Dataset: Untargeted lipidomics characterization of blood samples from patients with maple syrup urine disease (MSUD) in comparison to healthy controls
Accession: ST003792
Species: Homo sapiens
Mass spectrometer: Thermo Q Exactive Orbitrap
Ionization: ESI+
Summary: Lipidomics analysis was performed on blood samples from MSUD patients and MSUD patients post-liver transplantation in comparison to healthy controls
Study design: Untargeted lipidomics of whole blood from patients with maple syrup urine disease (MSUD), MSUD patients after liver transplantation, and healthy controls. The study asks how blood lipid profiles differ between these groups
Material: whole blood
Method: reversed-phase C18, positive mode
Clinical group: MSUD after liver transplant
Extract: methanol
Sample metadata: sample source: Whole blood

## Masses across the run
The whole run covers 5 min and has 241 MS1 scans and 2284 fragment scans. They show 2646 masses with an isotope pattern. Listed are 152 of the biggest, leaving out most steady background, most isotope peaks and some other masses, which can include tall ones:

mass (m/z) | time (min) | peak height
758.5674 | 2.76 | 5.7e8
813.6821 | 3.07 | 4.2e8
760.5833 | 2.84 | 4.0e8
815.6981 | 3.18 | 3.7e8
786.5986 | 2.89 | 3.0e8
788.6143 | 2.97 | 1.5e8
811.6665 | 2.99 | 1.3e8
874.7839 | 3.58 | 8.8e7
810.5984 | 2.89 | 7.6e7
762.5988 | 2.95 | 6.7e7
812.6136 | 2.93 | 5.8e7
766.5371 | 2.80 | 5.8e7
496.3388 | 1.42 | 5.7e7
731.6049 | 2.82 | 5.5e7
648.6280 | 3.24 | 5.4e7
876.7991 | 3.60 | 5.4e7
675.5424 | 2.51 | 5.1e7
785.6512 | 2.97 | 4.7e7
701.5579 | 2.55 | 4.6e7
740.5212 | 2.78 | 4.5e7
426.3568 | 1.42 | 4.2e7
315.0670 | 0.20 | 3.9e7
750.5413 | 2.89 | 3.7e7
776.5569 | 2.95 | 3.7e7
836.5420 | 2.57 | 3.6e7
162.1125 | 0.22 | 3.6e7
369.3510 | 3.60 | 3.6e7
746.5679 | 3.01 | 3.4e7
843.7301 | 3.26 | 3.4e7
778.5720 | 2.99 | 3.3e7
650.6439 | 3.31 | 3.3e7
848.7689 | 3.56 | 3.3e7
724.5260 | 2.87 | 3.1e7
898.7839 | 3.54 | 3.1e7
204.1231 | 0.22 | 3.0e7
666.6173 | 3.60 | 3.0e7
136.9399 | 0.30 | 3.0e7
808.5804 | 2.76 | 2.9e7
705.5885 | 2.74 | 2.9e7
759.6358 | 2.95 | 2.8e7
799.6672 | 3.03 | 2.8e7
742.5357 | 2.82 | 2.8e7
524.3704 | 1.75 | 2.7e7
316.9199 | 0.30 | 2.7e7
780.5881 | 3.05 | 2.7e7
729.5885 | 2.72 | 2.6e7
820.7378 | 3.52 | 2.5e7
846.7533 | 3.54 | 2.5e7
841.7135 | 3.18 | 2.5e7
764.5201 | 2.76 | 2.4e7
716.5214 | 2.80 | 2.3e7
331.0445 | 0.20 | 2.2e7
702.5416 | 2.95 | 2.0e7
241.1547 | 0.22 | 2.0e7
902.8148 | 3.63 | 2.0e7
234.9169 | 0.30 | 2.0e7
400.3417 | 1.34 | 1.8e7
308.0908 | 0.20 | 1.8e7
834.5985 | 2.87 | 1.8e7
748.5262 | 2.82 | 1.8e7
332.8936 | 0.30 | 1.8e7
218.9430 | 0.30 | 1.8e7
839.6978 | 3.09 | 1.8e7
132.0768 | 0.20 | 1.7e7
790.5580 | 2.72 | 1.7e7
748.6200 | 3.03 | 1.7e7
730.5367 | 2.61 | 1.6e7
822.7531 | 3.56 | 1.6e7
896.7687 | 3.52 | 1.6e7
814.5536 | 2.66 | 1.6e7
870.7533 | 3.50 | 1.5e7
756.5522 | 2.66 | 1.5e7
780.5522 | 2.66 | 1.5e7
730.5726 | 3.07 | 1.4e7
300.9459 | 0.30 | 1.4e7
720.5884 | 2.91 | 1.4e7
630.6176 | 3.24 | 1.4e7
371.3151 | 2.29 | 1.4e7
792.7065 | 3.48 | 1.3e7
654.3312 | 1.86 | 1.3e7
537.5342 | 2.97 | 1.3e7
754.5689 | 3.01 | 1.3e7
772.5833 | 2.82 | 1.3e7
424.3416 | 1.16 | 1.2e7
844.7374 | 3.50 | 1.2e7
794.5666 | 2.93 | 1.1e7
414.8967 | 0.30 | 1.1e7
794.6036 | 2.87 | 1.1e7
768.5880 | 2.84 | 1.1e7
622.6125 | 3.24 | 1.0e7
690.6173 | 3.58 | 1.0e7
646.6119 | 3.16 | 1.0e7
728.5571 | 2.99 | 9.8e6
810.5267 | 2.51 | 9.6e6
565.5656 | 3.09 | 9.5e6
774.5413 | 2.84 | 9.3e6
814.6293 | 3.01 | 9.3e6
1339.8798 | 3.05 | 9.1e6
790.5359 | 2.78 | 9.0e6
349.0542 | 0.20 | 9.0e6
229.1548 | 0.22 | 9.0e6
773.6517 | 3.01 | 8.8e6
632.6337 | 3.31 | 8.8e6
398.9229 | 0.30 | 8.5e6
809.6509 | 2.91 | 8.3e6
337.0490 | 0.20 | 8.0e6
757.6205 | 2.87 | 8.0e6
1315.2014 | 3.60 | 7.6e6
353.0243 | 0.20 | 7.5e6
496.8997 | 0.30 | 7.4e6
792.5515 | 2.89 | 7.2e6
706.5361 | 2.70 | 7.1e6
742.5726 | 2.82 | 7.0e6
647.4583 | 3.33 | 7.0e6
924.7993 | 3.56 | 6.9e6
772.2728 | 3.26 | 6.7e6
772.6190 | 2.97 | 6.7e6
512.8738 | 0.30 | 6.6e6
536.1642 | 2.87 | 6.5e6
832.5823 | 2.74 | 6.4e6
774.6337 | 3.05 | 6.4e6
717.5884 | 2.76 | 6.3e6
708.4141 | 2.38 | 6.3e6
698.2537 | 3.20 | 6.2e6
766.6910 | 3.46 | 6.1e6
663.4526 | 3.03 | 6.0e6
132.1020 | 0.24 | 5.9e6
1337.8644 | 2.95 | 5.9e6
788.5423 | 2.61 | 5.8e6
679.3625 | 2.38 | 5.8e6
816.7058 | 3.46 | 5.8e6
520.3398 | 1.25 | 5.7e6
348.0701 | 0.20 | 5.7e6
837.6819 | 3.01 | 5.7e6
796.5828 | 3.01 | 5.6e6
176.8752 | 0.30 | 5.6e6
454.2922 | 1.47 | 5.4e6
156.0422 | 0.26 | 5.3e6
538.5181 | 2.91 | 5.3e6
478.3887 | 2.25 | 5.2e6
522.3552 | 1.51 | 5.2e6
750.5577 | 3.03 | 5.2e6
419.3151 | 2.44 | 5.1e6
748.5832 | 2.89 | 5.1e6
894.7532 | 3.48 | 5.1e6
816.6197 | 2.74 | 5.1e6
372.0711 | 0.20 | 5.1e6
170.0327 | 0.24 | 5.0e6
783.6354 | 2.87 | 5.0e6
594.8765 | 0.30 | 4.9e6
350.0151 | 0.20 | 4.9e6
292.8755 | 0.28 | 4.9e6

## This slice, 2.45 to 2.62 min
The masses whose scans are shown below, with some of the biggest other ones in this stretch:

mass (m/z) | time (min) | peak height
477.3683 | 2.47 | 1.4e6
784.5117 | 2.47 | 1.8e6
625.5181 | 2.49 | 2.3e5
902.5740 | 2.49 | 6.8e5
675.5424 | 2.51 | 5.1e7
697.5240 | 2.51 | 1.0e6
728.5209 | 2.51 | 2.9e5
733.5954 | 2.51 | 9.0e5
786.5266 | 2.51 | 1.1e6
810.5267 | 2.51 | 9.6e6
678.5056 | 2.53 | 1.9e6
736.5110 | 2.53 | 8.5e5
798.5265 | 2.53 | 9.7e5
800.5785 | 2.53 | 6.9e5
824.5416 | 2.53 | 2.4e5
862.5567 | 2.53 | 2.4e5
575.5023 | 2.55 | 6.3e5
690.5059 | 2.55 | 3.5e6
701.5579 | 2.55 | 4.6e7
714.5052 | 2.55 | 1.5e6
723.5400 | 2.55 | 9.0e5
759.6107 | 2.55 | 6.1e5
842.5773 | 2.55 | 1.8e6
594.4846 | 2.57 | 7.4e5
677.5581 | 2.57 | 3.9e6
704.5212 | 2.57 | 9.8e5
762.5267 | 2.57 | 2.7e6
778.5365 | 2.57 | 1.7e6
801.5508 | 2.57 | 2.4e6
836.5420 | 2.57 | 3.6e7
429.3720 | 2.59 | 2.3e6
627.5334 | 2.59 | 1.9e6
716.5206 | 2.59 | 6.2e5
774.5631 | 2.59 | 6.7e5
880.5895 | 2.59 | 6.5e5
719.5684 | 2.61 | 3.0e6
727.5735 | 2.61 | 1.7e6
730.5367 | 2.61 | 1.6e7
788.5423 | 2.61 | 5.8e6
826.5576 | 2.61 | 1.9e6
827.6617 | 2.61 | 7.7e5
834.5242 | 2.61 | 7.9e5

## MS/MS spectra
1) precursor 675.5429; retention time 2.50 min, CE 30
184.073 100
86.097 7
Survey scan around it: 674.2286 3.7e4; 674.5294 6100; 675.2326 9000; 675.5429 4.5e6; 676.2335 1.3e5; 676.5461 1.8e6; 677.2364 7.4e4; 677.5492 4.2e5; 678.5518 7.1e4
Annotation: Lipid: SM 32:1;O2 (C37H75N2O6P, [M+H]+).
Assigned peaks:
  86.097 C5H12N+
  184.073 C5H15NO4P+

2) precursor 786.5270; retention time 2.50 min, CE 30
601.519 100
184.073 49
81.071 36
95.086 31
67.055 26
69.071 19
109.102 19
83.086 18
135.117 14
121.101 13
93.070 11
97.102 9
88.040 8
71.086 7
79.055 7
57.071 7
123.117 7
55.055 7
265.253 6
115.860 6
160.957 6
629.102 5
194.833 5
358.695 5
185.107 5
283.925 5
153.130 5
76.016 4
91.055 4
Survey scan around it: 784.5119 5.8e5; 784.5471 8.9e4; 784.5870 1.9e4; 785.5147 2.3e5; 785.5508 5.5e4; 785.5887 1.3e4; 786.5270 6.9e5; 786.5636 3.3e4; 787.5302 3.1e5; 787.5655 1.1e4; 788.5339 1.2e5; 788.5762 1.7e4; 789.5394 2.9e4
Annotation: Fragments are those of a phosphatidylserine. Mass fits PS 36:3, C42H76NO10P, as [M+H]+.
Assigned peaks:
  55.055 C4H7+
  57.071 C4H9+
  67.055 C5H7+
  69.071 C5H9+
  71.086 C5H11+
  79.055 C6H7+
  81.071 C6H9+
  83.086 C6H11+
  88.040 C3H6NO2+
  91.055 C7H7+
  93.070 C7H9+
  95.086 C7H11+
  97.102 C7H13+
  109.102 C8H13+
  121.101 C9H13+
  123.117 C9H15+
  135.117 C10H15+
  265.253 C18H33O+
  601.519 C39H69O4+

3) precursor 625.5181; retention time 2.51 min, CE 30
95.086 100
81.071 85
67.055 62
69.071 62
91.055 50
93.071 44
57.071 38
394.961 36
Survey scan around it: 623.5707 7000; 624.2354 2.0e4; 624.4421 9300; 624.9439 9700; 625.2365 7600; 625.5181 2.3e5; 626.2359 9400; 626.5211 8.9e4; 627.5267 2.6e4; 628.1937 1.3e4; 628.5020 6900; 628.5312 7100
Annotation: Tentative composition C41H69O4+.
Assigned peaks:
  57.071 C4H9+
  67.055 C5H7+
  69.071 C5H9+
  81.071 C6H9+
  91.055 C7H7+
  93.071 C7H9+
  95.086 C7H11+

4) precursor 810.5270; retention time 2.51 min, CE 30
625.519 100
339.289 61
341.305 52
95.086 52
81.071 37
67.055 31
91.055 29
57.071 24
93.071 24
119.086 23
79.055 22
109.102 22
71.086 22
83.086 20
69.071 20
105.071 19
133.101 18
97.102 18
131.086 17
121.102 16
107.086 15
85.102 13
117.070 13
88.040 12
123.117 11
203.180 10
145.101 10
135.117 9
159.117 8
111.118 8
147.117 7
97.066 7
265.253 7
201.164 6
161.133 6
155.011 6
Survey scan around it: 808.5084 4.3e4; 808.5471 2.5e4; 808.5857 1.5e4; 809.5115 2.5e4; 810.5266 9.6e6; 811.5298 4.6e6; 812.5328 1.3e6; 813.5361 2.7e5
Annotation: Level 3: PS 38:5 | C44H76NO10P | [M+H]+.
Assigned peaks:
  57.071 C4H9+
  67.055 C5H7+
  69.071 C5H9+
  71.086 C5H11+
  79.055 C6H7+
  81.071 C6H9+
  83.086 C6H11+
  85.102 C6H13+
  88.040 C3H6NO2+
  91.055 C7H7+
  93.071 C7H9+
  95.086 C7H11+
  97.066 C6H9O+
  97.102 C7H13+
  105.071 C8H9+
  107.086 C8H11+
  109.102 C8H13+
  111.118 C8H15+
  117.070 C9H9+
  119.086 C9H11+
  121.102 C9H13+
  123.117 C9H15+
  131.086 C10H11+
  133.101 C10H13+
  135.117 C10H15+
  145.101 C11H13+
  147.117 C11H15+
  155.011 C3H8O5P+
  159.117 C12H15+
  161.133 C12H17+
  201.164 C15H21+
  203.180 C15H23+
  265.253 C18H33O+
  339.289 C21H39O3+
  341.305 C21H41O3+

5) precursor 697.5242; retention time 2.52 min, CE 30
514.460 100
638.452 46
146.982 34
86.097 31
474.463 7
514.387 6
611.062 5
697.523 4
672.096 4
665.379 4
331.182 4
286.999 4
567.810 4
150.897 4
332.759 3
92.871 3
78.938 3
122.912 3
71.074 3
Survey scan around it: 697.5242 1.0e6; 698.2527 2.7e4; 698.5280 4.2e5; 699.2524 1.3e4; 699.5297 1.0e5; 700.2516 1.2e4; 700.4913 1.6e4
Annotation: Elutes with scan 1, and together they fit one molecule, C37H75N2O6P, as [M+H]+ there and [M+Na]+ here. [M+Na]+ of SM 32:1;O2, C37H75N2O6P. Estimated probability 0.96.
Assigned peaks:
  86.097 C5H12N+
  514.460 C32H61NNaO2+
  638.452 C34H66NNaO6P+
  697.523 precursor

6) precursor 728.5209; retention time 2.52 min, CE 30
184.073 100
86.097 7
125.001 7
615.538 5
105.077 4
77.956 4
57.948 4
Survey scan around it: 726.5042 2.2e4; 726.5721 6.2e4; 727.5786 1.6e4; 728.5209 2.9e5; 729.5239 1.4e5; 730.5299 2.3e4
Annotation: Lipid: PC 32:3 (C40H74NO8P, [M+H]+).
Assigned peaks:
  86.097 C5H12N+
  125.001 C2H6O4P+

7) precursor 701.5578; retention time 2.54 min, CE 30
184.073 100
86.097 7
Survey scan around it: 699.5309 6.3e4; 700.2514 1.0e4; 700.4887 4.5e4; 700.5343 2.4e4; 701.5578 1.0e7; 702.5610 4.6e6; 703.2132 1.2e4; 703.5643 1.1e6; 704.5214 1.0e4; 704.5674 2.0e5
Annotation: Level 3: SM 34:2;O2 | C39H77N2O6P | [M+H]+.
Assigned peaks:
  86.097 C5H12N+
  184.073 C5H15NO4P+

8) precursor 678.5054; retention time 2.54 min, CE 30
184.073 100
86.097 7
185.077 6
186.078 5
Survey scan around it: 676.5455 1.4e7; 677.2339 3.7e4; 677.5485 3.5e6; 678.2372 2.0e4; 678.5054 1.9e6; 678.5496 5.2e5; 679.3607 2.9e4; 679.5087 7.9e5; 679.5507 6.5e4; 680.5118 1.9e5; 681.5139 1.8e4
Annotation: Lipid: PC 28:0 (C36H72NO8P, [M+H]+).
Assigned peaks:
  86.097 C5H12N+
  184.073 C5H15NO4P+

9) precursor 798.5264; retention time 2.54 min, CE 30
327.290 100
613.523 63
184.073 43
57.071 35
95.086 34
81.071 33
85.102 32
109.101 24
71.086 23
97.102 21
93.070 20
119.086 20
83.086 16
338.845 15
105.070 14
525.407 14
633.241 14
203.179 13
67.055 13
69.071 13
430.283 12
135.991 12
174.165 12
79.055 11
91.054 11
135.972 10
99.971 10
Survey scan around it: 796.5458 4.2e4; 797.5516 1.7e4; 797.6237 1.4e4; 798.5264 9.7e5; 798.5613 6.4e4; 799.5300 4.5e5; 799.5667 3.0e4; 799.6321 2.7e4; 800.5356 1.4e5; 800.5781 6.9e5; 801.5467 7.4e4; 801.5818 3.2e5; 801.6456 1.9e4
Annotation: phosphatidylserine; PS 37:4; C43H76NO10P; [M+H]+.
Assigned peaks:
  57.071 C4H9+
  67.055 C5H7+
  69.071 C5H9+
  71.086 C5H11+
  79.055 C6H7+
  81.071 C6H9+
  83.086 C6H11+
  85.102 C6H13+
  91.054 C7H7+
  93.070 C7H9+
  95.086 C7H11+
  97.102 C7H13+
  105.070 C8H9+
  109.101 C8H13+
  119.086 C9H11+
  327.290 C20H39O3+
  430.283 C22H40NO7+
  525.407 C31H58O4P+
  613.523 C40H69O4+

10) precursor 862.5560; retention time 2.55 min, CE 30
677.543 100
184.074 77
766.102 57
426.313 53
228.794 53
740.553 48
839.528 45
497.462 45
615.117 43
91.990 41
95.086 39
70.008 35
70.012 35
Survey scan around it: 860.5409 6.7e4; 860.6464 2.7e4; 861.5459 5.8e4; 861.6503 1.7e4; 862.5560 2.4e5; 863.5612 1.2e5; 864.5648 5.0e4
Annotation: Probably PS 42:7, C48H80NO10P, as [M+H]+. Estimated probability 0.71.
Assigned peaks:
  95.086 C7H11+
  184.074 C5H15NO4P+
  426.313 C24H45NO3P+
  497.462 C34H59NO+•

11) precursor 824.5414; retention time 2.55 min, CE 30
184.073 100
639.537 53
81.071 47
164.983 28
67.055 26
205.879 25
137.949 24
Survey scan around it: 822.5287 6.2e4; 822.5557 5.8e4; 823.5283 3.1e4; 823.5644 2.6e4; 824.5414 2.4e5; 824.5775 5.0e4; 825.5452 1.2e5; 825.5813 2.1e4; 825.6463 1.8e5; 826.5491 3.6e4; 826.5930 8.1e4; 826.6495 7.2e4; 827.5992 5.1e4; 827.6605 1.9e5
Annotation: [M+H]+ of PS 39:5, C45H78NO10P (rule-based lipid annotation). Sum composition; the individual chains are not resolved.
Assigned peaks:
  67.055 C5H7+
  81.071 C6H9+

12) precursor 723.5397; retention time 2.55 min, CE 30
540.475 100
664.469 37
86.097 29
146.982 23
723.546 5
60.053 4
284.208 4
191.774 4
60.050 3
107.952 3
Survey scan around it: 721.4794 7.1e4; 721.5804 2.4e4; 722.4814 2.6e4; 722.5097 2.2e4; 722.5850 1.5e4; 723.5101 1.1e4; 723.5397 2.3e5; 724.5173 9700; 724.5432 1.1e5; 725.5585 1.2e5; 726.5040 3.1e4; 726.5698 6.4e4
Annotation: Appears at about the same time as scan 7, and together they fit one molecule, C39H77N2O6P, as [M+H]+ there and [M+Na]+ here. [M+Na]+ of SM 34:2;O2, C39H77N2O6P. Estimated probability 0.99.
Assigned peaks:
  86.097 C5H12N+
  540.475 C34H63NNaO2+
  664.469 C36H68NNaO6P+
  723.546 precursor

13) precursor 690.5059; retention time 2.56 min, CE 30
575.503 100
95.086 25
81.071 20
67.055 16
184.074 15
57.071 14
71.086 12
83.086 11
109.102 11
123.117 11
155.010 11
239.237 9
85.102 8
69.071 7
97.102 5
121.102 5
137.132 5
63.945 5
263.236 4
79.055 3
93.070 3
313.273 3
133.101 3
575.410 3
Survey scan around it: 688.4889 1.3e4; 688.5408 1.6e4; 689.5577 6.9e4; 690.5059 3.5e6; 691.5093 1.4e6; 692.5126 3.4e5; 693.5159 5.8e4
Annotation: Ion formula C37H73NO8P+; adduct and structure open. Estimated probability 1.00. Class: Glycerophospholipids.
Assigned peaks:
  57.071 C4H9+
  67.055 C5H7+
  69.071 C5H9+
  71.086 C5H11+
  81.071 C6H9+
  83.086 C6H11+
  85.102 C6H13+
  95.086 C7H11+
  97.102 C7H13+
  109.102 C8H13+
  121.102 C9H13+
  123.117 C9H15+
  137.132 C10H17+
  155.010 C3H8O5P+
  184.074 C5H15NO4P+

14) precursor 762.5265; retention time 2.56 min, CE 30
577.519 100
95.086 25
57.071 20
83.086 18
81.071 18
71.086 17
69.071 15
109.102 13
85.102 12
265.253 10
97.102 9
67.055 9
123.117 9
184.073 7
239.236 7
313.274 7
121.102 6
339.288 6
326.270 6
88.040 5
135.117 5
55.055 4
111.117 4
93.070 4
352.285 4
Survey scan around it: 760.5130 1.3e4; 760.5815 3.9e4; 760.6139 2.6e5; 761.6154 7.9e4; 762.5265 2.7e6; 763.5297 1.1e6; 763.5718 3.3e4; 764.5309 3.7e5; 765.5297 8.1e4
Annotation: [M+H]+ of PS 34:1, C40H76NO10P (rule-based lipid annotation).
Assigned peaks:
  55.055 C4H7+
  57.071 C4H9+
  67.055 C5H7+
  69.071 C5H9+
  71.086 C5H11+
  81.071 C6H9+
  83.086 C6H11+
  85.102 C6H13+
  88.040 C3H6NO2+
  95.086 C7H11+
  97.102 C7H13+
  109.102 C8H13+
  121.102 C9H13+
  123.117 C9H15+
  135.117 C10H15+
  265.253 C18H33O+
  313.274 C19H37O3+
  326.270 C19H36NO3+
  577.519 C37H69O4+

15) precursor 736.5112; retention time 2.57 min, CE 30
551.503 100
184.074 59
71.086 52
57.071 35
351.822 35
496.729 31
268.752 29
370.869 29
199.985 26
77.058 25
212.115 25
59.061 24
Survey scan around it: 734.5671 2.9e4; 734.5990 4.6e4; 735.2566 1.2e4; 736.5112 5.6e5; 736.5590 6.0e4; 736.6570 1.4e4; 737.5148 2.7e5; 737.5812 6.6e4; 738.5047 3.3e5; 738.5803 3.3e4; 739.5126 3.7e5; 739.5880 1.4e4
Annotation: phosphatidylserine; PS 32:0; C38H74NO10P; [M+H]+.
Assigned peaks:
  57.071 C4H9+
  71.086 C5H11+
  212.115 C7H18NO6+
  551.503 C35H67O4+

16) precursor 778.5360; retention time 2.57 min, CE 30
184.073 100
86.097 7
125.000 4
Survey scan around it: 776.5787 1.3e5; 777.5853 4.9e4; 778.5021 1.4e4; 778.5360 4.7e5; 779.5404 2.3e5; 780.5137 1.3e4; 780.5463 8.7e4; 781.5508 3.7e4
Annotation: C44H77NO8P+; most likely C44H76NO8P as [M+H]+. No structure assigned. Estimated probability 0.97. Class: Glycerophospholipids.
Assigned peaks:
  86.097 C5H12N+
  184.073 C5H15NO4P+

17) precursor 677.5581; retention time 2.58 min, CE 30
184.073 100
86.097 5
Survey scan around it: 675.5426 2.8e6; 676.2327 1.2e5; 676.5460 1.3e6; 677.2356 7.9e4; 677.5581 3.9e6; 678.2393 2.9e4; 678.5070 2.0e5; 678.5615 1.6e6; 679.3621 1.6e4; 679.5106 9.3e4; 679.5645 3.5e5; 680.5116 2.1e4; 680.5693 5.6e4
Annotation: Level 3: SM 32:0;O2 | C37H77N2O6P | [M+H]+.
Assigned peaks:
  86.097 C5H12N+
  184.073 C5H15NO4P+

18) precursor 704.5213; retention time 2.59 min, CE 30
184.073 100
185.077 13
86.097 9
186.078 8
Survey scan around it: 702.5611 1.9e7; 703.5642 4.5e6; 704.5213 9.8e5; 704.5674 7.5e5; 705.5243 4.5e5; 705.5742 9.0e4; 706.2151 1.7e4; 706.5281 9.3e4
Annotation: phosphatidylcholine; PC 30:1; C38H74NO8P; [M+H]+.
Assigned peaks:
  86.097 C5H12N+
  184.073 C5H15NO4P+

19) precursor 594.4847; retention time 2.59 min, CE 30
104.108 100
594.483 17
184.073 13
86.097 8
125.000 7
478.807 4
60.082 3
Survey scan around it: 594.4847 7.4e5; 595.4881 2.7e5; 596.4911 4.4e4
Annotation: C32H69NO6P+; most likely C32H68NO6P as [M+H]+. No structure assigned. Estimated probability 0.93. Class: Glycerophospholipids.
Assigned peaks:
  86.097 C5H12N+
  104.108 C5H14NO+
  125.000 C2H6O4P+
  184.073 C5H15NO4P+
  594.483 precursor

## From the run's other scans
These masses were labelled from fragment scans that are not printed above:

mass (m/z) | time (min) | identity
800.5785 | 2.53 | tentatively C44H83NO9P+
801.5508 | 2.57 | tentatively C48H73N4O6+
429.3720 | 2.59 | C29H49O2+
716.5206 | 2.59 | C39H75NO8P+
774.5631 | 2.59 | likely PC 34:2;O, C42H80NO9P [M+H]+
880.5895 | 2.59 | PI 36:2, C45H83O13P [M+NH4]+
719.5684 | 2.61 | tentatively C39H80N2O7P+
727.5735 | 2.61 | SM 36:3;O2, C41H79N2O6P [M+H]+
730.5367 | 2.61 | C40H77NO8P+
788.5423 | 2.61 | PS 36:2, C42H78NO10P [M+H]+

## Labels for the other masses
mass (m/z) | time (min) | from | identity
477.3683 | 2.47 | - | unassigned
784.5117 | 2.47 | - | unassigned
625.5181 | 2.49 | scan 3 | tentatively C41H69O4+
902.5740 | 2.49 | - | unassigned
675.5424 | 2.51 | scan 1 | SM 32:1;O2, C37H75N2O6P [M+H]+
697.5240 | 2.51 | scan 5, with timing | probably [M+Na]+ of the molecule that gives 675.5424 (SM 32:1;O2)
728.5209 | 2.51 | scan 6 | PC 32:3, C40H74NO8P [M+H]+
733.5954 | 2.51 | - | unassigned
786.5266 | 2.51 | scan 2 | PS 36:3, C42H76NO10P [M+H]+
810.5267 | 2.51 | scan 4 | PS 38:5, C44H76NO10P [M+H]+
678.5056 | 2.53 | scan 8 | PC 28:0, C36H72NO8P [M+H]+
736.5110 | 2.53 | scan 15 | PS 32:0, C38H74NO10P [M+H]+
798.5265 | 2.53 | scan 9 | PS 37:4, C43H76NO10P [M+H]+
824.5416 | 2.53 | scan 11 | PS 39:5, C45H78NO10P [M+H]+
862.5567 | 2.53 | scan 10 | likely PS 42:7, C48H80NO10P [M+H]+
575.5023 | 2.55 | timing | probably an in-source fragment of the molecule that gives 690.5059 (C37H73NO8P+)
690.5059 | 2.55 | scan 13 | C37H73NO8P+
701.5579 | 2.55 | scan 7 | SM 34:2;O2, C39H77N2O6P [M+H]+
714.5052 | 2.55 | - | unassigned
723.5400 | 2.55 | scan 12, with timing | probably [M+Na]+ of the molecule that gives 701.5579 (SM 34:2;O2)
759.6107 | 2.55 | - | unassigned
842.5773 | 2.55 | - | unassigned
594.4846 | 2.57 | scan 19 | probably C32H68NO6P [M+H]+
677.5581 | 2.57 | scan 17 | SM 32:0;O2, C37H77N2O6P [M+H]+
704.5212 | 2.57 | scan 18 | PC 30:1, C38H74NO8P [M+H]+
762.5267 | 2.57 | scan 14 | PS 34:1, C40H76NO10P [M+H]+
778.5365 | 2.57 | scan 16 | probably C44H76NO8P [M+H]+
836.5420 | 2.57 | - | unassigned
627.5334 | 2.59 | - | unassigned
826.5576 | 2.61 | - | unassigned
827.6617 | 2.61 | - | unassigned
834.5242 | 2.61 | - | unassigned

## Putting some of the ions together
- At 2.51 min, 2 masses probably come from one molecule, SM 32:1;O2 (C37H75N2O6P): 675.5424 [M+H]+ and 697.5240 [M+Na]+.
- At 2.55 min, 2 masses probably come from one molecule, SM 34:2;O2 (C39H77N2O6P): 701.5579 [M+H]+ and 723.5400 [M+Na]+.